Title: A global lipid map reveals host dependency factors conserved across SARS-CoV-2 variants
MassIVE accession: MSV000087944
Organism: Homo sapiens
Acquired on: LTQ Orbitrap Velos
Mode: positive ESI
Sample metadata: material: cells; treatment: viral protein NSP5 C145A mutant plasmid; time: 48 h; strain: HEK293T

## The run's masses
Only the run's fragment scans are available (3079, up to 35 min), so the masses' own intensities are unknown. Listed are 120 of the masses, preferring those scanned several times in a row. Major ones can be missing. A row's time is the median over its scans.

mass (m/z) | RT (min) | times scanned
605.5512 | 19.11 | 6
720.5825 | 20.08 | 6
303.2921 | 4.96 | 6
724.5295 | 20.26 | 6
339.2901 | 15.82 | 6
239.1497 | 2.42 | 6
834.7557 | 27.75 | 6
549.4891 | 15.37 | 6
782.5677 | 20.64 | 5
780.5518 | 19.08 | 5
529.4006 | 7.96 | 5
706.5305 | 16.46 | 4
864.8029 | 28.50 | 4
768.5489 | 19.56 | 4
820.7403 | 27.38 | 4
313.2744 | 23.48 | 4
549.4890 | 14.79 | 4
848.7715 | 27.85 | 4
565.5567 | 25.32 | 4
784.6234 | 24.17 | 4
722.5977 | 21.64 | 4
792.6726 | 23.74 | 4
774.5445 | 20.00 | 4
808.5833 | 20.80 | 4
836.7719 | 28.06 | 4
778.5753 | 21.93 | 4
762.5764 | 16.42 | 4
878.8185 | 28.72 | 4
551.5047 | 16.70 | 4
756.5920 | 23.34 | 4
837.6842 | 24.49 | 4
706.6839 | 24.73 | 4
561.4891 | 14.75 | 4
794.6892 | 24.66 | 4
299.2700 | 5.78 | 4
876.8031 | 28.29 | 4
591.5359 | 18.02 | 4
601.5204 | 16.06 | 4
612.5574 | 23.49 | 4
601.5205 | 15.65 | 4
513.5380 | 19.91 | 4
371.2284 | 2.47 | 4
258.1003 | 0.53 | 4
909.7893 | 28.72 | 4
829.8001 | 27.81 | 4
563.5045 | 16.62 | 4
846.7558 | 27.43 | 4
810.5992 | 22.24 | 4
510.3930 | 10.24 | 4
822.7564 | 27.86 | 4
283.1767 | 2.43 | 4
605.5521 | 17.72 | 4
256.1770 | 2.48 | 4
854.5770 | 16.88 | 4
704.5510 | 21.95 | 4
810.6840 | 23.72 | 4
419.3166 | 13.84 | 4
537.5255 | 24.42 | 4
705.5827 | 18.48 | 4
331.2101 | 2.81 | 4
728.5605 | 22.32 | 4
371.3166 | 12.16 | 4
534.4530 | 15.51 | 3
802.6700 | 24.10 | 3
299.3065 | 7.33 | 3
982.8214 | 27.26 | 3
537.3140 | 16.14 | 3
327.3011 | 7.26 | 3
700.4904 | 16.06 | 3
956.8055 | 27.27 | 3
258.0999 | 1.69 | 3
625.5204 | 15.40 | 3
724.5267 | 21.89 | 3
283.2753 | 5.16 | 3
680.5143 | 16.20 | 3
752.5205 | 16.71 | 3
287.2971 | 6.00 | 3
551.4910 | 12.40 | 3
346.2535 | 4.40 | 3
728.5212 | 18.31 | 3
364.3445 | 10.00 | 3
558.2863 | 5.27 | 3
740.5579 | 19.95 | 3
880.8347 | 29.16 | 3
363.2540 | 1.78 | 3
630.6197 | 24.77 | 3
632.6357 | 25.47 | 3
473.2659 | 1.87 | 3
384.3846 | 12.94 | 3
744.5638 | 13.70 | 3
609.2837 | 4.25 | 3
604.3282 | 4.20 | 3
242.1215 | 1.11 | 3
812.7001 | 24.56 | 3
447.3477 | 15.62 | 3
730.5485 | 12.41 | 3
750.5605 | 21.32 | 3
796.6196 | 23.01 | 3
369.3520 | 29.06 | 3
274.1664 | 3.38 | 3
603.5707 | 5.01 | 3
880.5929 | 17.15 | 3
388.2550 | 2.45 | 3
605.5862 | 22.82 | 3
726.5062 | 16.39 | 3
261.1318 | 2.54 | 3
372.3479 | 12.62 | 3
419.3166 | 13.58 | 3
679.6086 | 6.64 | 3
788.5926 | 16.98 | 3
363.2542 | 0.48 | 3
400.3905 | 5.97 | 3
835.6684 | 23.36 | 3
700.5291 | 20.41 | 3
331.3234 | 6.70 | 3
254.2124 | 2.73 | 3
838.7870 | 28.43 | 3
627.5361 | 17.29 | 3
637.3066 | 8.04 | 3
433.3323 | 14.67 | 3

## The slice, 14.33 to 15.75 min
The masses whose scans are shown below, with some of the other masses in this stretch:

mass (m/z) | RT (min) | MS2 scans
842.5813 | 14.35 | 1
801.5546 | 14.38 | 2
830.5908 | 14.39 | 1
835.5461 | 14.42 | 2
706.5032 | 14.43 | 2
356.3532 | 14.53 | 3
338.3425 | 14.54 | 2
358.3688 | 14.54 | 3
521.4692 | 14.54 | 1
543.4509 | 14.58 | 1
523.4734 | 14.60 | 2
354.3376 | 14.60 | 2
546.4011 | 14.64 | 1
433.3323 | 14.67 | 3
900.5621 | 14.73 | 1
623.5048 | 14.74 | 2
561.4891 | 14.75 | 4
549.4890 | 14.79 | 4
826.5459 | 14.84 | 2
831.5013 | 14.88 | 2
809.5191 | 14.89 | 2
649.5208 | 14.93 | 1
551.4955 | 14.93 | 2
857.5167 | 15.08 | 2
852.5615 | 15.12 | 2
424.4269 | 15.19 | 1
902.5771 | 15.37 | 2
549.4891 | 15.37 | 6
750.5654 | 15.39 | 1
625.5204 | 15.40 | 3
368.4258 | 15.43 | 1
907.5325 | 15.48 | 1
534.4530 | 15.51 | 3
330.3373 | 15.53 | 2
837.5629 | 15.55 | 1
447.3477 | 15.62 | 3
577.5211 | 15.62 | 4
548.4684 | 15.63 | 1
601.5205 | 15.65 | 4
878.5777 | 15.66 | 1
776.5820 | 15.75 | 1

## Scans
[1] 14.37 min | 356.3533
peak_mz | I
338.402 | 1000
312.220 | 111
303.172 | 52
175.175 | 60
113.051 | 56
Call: Ion formula probably C22H46NO2+. Much of the strong signal is not assigned to this ion.

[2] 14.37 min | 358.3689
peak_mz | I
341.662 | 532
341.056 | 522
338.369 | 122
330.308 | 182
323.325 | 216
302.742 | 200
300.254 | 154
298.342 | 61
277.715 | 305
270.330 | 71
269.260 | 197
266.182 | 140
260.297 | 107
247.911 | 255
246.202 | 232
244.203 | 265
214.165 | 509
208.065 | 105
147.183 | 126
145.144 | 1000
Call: Ion formula probably C22H48NO2+. Much of the strong signal is not assigned to this ion.

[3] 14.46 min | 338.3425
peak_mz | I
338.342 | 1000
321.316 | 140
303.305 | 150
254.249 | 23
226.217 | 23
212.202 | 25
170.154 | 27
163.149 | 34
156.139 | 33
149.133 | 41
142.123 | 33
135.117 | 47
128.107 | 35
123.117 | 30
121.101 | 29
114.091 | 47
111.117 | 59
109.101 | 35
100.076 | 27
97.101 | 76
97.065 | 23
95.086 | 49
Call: C22H43NO, seen as [M+H]+: FA 22:1 amide. Double-bond position and branching are not determined. Class: fatty acid amide.
Peak formulas, by exact mass: 95.086 C7H11+ | 97.065 C6H9O+ | 97.101 C7H13+ | 100.076 C5H10NO+ | 109.101 C8H13+ | 111.117 C8H15+ | 114.091 C6H12NO+ | 121.101 C9H13+ | 123.117 C9H15+ | 128.107 C7H14NO+ | 135.117 C10H15+ | 142.123 C8H16NO+ (loss of C14H28) | 149.133 C11H17+ | 156.139 C9H18NO+ (loss of C13H26) | 163.149 C12H19+ | 170.154 C10H20NO+ (loss of C12H24) | 212.202 C13H26NO+ (loss of C9H18) | 226.217 C14H28NO+ (loss of C8H16) | 254.249 C16H32NO+ (loss of C6H12) | 303.305 C22H39+ (loss of H2O + NH3) | 321.316 C22H41O+ (loss of NH3) | 338.342 C22H44NO+ precursor

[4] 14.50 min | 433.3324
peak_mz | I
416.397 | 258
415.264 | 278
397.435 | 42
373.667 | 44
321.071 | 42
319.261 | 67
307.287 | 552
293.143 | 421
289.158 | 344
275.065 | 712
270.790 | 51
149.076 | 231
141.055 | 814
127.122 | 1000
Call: Ion formula probably C27H45O4+. This scan alone may not settle the call. Much of the strong signal is not assigned to this ion.

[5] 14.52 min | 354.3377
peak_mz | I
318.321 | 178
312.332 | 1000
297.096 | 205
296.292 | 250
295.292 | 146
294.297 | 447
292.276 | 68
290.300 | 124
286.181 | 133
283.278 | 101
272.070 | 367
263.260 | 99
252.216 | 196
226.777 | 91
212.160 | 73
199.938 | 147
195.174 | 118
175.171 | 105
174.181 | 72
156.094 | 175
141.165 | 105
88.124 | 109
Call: Ion formula probably C22H44NO2+. Much of the strong signal is not assigned to this ion.

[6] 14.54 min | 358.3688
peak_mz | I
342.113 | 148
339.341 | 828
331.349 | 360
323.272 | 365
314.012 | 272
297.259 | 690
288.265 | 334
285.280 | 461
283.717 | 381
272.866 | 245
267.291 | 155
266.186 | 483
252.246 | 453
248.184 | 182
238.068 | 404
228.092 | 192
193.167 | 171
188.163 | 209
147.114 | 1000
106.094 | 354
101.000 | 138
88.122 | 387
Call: Ion formula probably C22H48NO2+.

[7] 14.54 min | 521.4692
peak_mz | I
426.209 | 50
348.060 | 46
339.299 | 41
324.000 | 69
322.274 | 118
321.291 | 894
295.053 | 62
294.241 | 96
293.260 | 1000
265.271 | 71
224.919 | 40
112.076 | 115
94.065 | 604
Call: Candidate ion formulas, none certain: C32H61N2O3+ 0.69. Top candidate: [M+H]+ of C32H60N2O3. Assuming C32H61N2O3+: fragments: 322.274 C20H36NO2+, 321.291 C20H37N2O+, 293.260 C18H33N2O+, 112.076 C6H10NO+, 94.065 C6H8N+.

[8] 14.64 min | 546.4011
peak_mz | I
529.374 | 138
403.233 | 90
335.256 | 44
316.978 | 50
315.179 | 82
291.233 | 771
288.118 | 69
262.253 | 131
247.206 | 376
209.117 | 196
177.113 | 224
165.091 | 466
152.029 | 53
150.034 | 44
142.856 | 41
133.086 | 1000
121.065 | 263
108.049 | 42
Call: Composition C29H56NO8+; not identified further.
Peak formulas, by exact mass: 121.065 C8H9O+ | 165.091 C10H13O2+ | 247.206 C17H27O+ | 262.253 C18H32N+ | 291.233 C19H31O2+ | 403.233 C20H35O8+ (loss of C9H21N) | 529.374 C29H53O8+ (loss of NH3)

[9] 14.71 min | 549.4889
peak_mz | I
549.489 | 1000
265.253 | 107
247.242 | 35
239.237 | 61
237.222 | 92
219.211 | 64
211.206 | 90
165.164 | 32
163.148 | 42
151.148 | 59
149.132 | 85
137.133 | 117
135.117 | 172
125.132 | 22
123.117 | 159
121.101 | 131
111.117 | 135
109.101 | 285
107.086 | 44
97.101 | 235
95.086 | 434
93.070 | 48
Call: Composition C35H65O4+; not identified further. Class: Glycerolipids.
Peak formulas, by exact mass: 93.070 C7H9+ | 95.086 C7H11+ | 97.101 C7H13+ | 107.086 C8H11+ | 109.101 C8H13+ | 111.117 C8H15+ | 121.101 C9H13+ | 123.117 C9H15+ | 125.132 C9H17+ | 135.117 C10H15+ | 137.133 C10H17+ | 149.132 C11H17+ | 151.148 C11H19+ | 163.148 C12H19+ | 165.164 C12H21+ | 211.206 C14H27O+ | 219.211 C16H27+ | 237.222 C16H29O+ | 239.237 C16H31O+ | 247.242 C18H31+ | 265.253 C18H33O+ | 549.489 C35H65O4+ precursor

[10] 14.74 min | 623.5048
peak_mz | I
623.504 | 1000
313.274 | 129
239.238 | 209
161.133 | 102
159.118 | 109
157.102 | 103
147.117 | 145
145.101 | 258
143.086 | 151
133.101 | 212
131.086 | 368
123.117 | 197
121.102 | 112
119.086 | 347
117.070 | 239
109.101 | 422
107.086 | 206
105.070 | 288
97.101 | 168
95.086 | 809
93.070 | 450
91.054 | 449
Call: C41H67O4+; most likely C41H68O5 as [M+H-H2O]+. No structure assigned. Class: Glycerolipids.
Peak formulas, by exact mass: 91.054 C7H7+ | 93.070 C7H9+ | 95.086 C7H11+ | 97.101 C7H13+ | 105.070 C8H9+ | 107.086 C8H11+ | 109.101 C8H13+ | 117.070 C9H9+ | 119.086 C9H11+ | 121.102 C9H13+ | 123.117 C9H15+ | 131.086 C10H11+ | 133.101 C10H13+ | 143.086 C11H11+ | 145.101 C11H13+ | 147.117 C11H15+ | 157.102 C12H13+ | 159.118 C12H15+ | 161.133 C12H17+ | 239.238 C16H31O+ | 313.274 C19H37O3+ | 623.504 C41H67O4+ precursor

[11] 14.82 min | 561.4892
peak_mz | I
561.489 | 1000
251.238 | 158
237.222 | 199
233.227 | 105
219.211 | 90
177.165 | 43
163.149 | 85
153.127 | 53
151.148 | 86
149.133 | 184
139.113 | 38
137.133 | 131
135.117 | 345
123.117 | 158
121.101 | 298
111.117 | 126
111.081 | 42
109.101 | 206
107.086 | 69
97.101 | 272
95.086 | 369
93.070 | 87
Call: Composition C36H65O4+; not identified further. Class: Glycerolipids.
Peak formulas, by exact mass: 93.070 C7H9+ | 95.086 C7H11+ | 97.101 C7H13+ | 107.086 C8H11+ | 109.101 C8H13+ | 111.081 C7H11O+ | 111.117 C8H15+ | 121.101 C9H13+ | 123.117 C9H15+ | 135.117 C10H15+ | 137.133 C10H17+ | 139.113 C9H15O+ | 149.133 C11H17+ | 151.148 C11H19+ | 153.127 C10H17O+ | 163.149 C12H19+ | 177.165 C13H21+ | 219.211 C16H27+ | 233.227 C17H29+ | 237.222 C16H29O+ | 251.238 C17H31O+ | 561.489 C36H65O4+ precursor

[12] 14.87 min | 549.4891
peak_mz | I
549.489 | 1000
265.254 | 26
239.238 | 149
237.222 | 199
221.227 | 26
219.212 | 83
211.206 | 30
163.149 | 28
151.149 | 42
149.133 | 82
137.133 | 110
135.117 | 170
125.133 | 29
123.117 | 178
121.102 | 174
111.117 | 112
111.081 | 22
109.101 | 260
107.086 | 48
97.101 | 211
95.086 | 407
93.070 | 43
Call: C35H65O4+; most likely C35H66O5 as [M+H-H2O]+. No structure assigned. Class: Glycerolipids.
Peak formulas, by exact mass: 93.070 C7H9+ | 95.086 C7H11+ | 97.101 C7H13+ | 107.086 C8H11+ | 109.101 C8H13+ | 111.081 C7H11O+ | 111.117 C8H15+ | 121.102 C9H13+ | 123.117 C9H15+ | 125.133 C9H17+ | 135.117 C10H15+ | 137.133 C10H17+ | 149.133 C11H17+ | 151.149 C11H19+ | 163.149 C12H19+ | 211.206 C14H27O+ | 219.212 C16H27+ | 221.227 C16H29+ | 237.222 C16H29O+ | 239.238 C16H31O+ | 265.254 C18H33O+ | 549.489 C35H65O4+ precursor

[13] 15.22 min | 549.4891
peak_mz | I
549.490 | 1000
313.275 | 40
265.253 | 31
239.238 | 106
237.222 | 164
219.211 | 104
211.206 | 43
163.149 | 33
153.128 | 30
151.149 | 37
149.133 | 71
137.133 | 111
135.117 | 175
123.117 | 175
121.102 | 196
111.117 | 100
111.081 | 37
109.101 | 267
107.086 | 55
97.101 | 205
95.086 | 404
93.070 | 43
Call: Composition C35H65O4+; not identified further. Class: Glycerolipids.
Peak formulas, by exact mass: 93.070 C7H9+ | 95.086 C7H11+ | 97.101 C7H13+ | 107.086 C8H11+ | 109.101 C8H13+ | 111.081 C7H11O+ | 111.117 C8H15+ | 121.102 C9H13+ | 123.117 C9H15+ | 135.117 C10H15+ | 137.133 C10H17+ | 149.133 C11H17+ | 151.149 C11H19+ | 153.128 C10H17O+ | 163.149 C12H19+ | 211.206 C14H27O+ | 219.211 C16H27+ | 237.222 C16H29O+ | 239.238 C16H31O+ | 265.253 C18H33O+ | 313.275 C19H37O3+ | 549.490 C35H65O4+ precursor

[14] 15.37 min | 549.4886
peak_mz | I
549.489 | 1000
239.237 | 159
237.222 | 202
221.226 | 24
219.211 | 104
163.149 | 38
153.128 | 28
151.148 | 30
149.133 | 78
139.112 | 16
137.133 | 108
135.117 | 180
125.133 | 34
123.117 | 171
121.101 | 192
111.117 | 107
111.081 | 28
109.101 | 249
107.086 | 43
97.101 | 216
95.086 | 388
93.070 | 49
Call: C35H65O4+; most likely C35H66O5 as [M+H-H2O]+. No structure assigned. Class: Glycerolipids.
Peak formulas, by exact mass: 93.070 C7H9+ | 95.086 C7H11+ | 97.101 C7H13+ | 107.086 C8H11+ | 109.101 C8H13+ | 111.081 C7H11O+ | 111.117 C8H15+ | 121.101 C9H13+ | 123.117 C9H15+ | 125.133 C9H17+ | 135.117 C10H15+ | 137.133 C10H17+ | 139.112 C9H15O+ | 149.133 C11H17+ | 151.148 C11H19+ | 153.128 C10H17O+ | 163.149 C12H19+ | 219.211 C16H27+ | 221.226 C16H29+ | 237.222 C16H29O+ | 239.237 C16H31O+ | 549.489 C35H65O4+ precursor

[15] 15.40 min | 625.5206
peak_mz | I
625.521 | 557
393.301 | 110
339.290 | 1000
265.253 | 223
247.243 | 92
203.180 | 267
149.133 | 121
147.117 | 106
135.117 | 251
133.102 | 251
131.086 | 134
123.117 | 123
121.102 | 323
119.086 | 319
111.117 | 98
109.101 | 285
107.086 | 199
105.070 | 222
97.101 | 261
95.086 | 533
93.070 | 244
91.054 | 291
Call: C41H69O4+; most likely C41H70O5 as [M+H-H2O]+. No structure assigned. Class: Glycerolipids.
Peak formulas, by exact mass: 91.054 C7H7+ | 93.070 C7H9+ | 95.086 C7H11+ | 97.101 C7H13+ | 105.070 C8H9+ | 107.086 C8H11+ | 109.101 C8H13+ | 111.117 C8H15+ | 119.086 C9H11+ | 121.102 C9H13+ | 123.117 C9H15+ | 131.086 C10H11+ | 133.102 C10H13+ | 135.117 C10H15+ | 147.117 C11H15+ | 149.133 C11H17+ | 203.180 C15H23+ | 247.243 C18H31+ | 265.253 C18H33O+ | 339.290 C21H39O3+ | 393.301 C24H41O4+ | 625.521 C41H69O4+ precursor

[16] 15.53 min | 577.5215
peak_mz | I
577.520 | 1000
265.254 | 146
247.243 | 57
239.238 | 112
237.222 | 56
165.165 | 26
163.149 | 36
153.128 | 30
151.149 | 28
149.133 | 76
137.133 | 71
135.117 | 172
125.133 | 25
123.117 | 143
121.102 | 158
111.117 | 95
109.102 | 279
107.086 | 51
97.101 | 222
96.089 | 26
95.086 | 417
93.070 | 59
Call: Composition C37H69O4+; not identified further. Class: Glycerolipids.
Peak formulas, by exact mass: 93.070 C7H9+ | 95.086 C7H11+ | 97.101 C7H13+ | 107.086 C8H11+ | 109.102 C8H13+ | 111.117 C8H15+ | 121.102 C9H13+ | 123.117 C9H15+ | 125.133 C9H17+ | 135.117 C10H15+ | 137.133 C10H17+ | 149.133 C11H17+ | 151.149 C11H19+ | 153.128 C10H17O+ | 163.149 C12H19+ | 165.165 C12H21+ | 237.222 C16H29O+ | 239.238 C16H31O+ | 247.243 C18H31+ | 265.254 C18H33O+ | 577.520 C37H69O4+ precursor

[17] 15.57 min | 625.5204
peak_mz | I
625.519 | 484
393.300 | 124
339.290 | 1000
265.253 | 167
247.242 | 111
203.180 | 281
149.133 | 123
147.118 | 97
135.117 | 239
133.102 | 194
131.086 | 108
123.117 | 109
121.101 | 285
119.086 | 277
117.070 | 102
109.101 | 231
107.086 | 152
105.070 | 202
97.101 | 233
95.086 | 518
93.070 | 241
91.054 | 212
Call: C41H69O4+; most likely C41H70O5 as [M+H-H2O]+. No structure assigned. Class: Glycerolipids.
Peak formulas, by exact mass: 91.054 C7H7+ | 93.070 C7H9+ | 95.086 C7H11+ | 97.101 C7H13+ | 105.070 C8H9+ | 107.086 C8H11+ | 109.101 C8H13+ | 117.070 C9H9+ | 119.086 C9H11+ | 121.101 C9H13+ | 123.117 C9H15+ | 131.086 C10H11+ | 133.102 C10H13+ | 135.117 C10H15+ | 147.118 C11H15+ | 149.133 C11H17+ | 203.180 C15H23+ | 247.242 C18H31+ | 265.253 C18H33O+ | 339.290 C21H39O3+ | 393.300 C24H41O4+ | 625.519 C41H69O4+ precursor

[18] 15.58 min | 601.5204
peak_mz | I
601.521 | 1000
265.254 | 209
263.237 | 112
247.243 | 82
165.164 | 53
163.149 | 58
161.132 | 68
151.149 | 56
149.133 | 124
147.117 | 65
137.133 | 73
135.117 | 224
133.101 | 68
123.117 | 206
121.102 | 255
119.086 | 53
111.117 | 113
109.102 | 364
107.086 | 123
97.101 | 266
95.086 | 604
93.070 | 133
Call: C39H69O4+; most likely C39H70O5 as [M+H-H2O]+. No structure assigned. Class: Glycerolipids.
Peak formulas, by exact mass: 93.070 C7H9+ | 95.086 C7H11+ | 97.101 C7H13+ | 107.086 C8H11+ | 109.102 C8H13+ | 111.117 C8H15+ | 119.086 C9H11+ | 121.102 C9H13+ | 123.117 C9H15+ | 133.101 C10H13+ | 135.117 C10H15+ | 137.133 C10H17+ | 147.117 C11H15+ | 149.133 C11H17+ | 151.149 C11H19+ | 161.132 C12H17+ | 163.149 C12H19+ | 165.164 C12H21+ | 247.243 C18H31+ | 263.237 C18H31O+ | 265.254 C18H33O+ | 601.521 C39H69O4+ precursor

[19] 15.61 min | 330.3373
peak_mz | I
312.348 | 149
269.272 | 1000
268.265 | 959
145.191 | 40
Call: Composition C20H44NO2+; not identified further.
Peak formulas, by exact mass: 268.265 C17H34NO+

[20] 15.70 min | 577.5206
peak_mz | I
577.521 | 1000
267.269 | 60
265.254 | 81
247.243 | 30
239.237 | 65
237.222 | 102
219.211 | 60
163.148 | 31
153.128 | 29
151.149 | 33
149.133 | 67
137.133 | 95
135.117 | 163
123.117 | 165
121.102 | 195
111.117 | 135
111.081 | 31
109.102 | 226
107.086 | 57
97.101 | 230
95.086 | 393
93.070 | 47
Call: Composition C37H69O4+; not identified further. Class: Glycerolipids.
Peak formulas, by exact mass: 93.070 C7H9+ | 95.086 C7H11+ | 97.101 C7H13+ | 107.086 C8H11+ | 109.102 C8H13+ | 111.081 C7H11O+ | 111.117 C8H15+ | 121.102 C9H13+ | 123.117 C9H15+ | 135.117 C10H15+ | 137.133 C10H17+ | 149.133 C11H17+ | 151.149 C11H19+ | 153.128 C10H17O+ | 163.148 C12H19+ | 219.211 C16H27+ | 237.222 C16H29O+ | 239.237 C16H31O+ | 247.243 C18H31+ | 265.254 C18H33O+ | 267.269 C18H35O+ | 577.521 C37H69O4+ precursor

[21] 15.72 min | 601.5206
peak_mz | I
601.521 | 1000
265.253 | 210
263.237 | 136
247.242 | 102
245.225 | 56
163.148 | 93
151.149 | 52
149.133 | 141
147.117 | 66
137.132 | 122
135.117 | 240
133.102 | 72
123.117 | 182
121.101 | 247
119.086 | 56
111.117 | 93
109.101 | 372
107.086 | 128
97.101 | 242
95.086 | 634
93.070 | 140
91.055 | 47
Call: C39H69O4+; most likely C39H70O5 as [M+H-H2O]+. No structure assigned.
Peak formulas, by exact mass: 91.055 C7H7+ | 93.070 C7H9+ | 95.086 C7H11+ | 97.101 C7H13+ | 107.086 C8H11+ | 109.101 C8H13+ | 111.117 C8H15+ | 119.086 C9H11+ | 121.101 C9H13+ | 123.117 C9H15+ | 133.102 C10H13+ | 135.117 C10H15+ | 137.132 C10H17+ | 147.117 C11H15+ | 149.133 C11H17+ | 151.149 C11H19+ | 163.148 C12H19+ | 247.242 C18H31+ | 263.237 C18H31O+ | 265.253 C18H33O+ | 601.521 C39H69O4+ precursor

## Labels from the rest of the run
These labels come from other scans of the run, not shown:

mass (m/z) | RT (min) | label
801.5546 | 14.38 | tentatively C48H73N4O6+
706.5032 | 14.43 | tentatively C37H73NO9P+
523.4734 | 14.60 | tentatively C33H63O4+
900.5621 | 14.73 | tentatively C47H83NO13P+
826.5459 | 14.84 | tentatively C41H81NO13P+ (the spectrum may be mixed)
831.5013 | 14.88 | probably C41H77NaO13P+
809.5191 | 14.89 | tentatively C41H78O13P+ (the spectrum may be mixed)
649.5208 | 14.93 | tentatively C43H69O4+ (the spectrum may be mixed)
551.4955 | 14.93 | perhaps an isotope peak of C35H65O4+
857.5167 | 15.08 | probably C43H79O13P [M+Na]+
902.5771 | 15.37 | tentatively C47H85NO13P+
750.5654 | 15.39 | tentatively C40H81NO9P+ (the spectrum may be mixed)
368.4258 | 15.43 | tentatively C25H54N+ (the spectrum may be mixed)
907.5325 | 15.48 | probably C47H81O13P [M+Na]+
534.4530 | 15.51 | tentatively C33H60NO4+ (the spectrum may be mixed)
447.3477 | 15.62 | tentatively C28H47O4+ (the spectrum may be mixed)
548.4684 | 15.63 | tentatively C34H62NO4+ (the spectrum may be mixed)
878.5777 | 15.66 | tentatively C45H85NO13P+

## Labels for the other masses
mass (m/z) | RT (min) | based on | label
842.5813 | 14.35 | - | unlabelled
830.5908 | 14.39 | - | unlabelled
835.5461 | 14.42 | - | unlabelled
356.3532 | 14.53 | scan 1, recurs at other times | tentatively C22H46NO2+ (the spectrum may be mixed) (perhaps background, or a peak's tail)
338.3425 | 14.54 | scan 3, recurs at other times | putatively FA 22:1 amide, C22H43NO [M+H]+, usually a lab contaminant (perhaps background, or a peak's tail)
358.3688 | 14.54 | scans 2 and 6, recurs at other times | tentatively C22H48NO2+ (the spectrum may be mixed) (perhaps background, or a peak's tail)
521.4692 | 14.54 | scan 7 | unlabelled
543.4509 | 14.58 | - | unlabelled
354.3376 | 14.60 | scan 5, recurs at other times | tentatively C22H44NO2+ (the spectrum may be mixed) (perhaps background, or a peak's tail)
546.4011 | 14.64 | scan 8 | C29H56NO8+
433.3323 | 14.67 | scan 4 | tentatively C27H45O4+ (the spectrum may be mixed)
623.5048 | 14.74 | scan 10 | probably C41H68O5 [M+H-H2O]+
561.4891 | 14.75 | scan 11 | C36H65O4+
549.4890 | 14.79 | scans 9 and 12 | probably C35H66O5 [M+H-H2O]+
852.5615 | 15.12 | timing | probably [M+NH4]+ of the molecule that gives 857.5167 (C43H79O13P)
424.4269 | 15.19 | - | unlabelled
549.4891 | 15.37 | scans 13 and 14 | probably C35H66O5 [M+H-H2O]+
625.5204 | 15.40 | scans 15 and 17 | probably C41H70O5 [M+H-H2O]+
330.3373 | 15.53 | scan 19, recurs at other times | C20H44NO2+ (perhaps background, or a peak's tail)
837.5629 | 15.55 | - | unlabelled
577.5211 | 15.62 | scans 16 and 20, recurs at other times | C37H69O4+ (perhaps background, or a peak's tail)
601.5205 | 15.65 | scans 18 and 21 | probably C39H70O5 [M+H-H2O]+
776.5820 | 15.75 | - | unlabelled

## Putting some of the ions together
- At 15.08 min, 2 masses probably come from one molecule, C43H79O13P: 857.5167 [M+Na]+ and 852.5615 [M+NH4]+.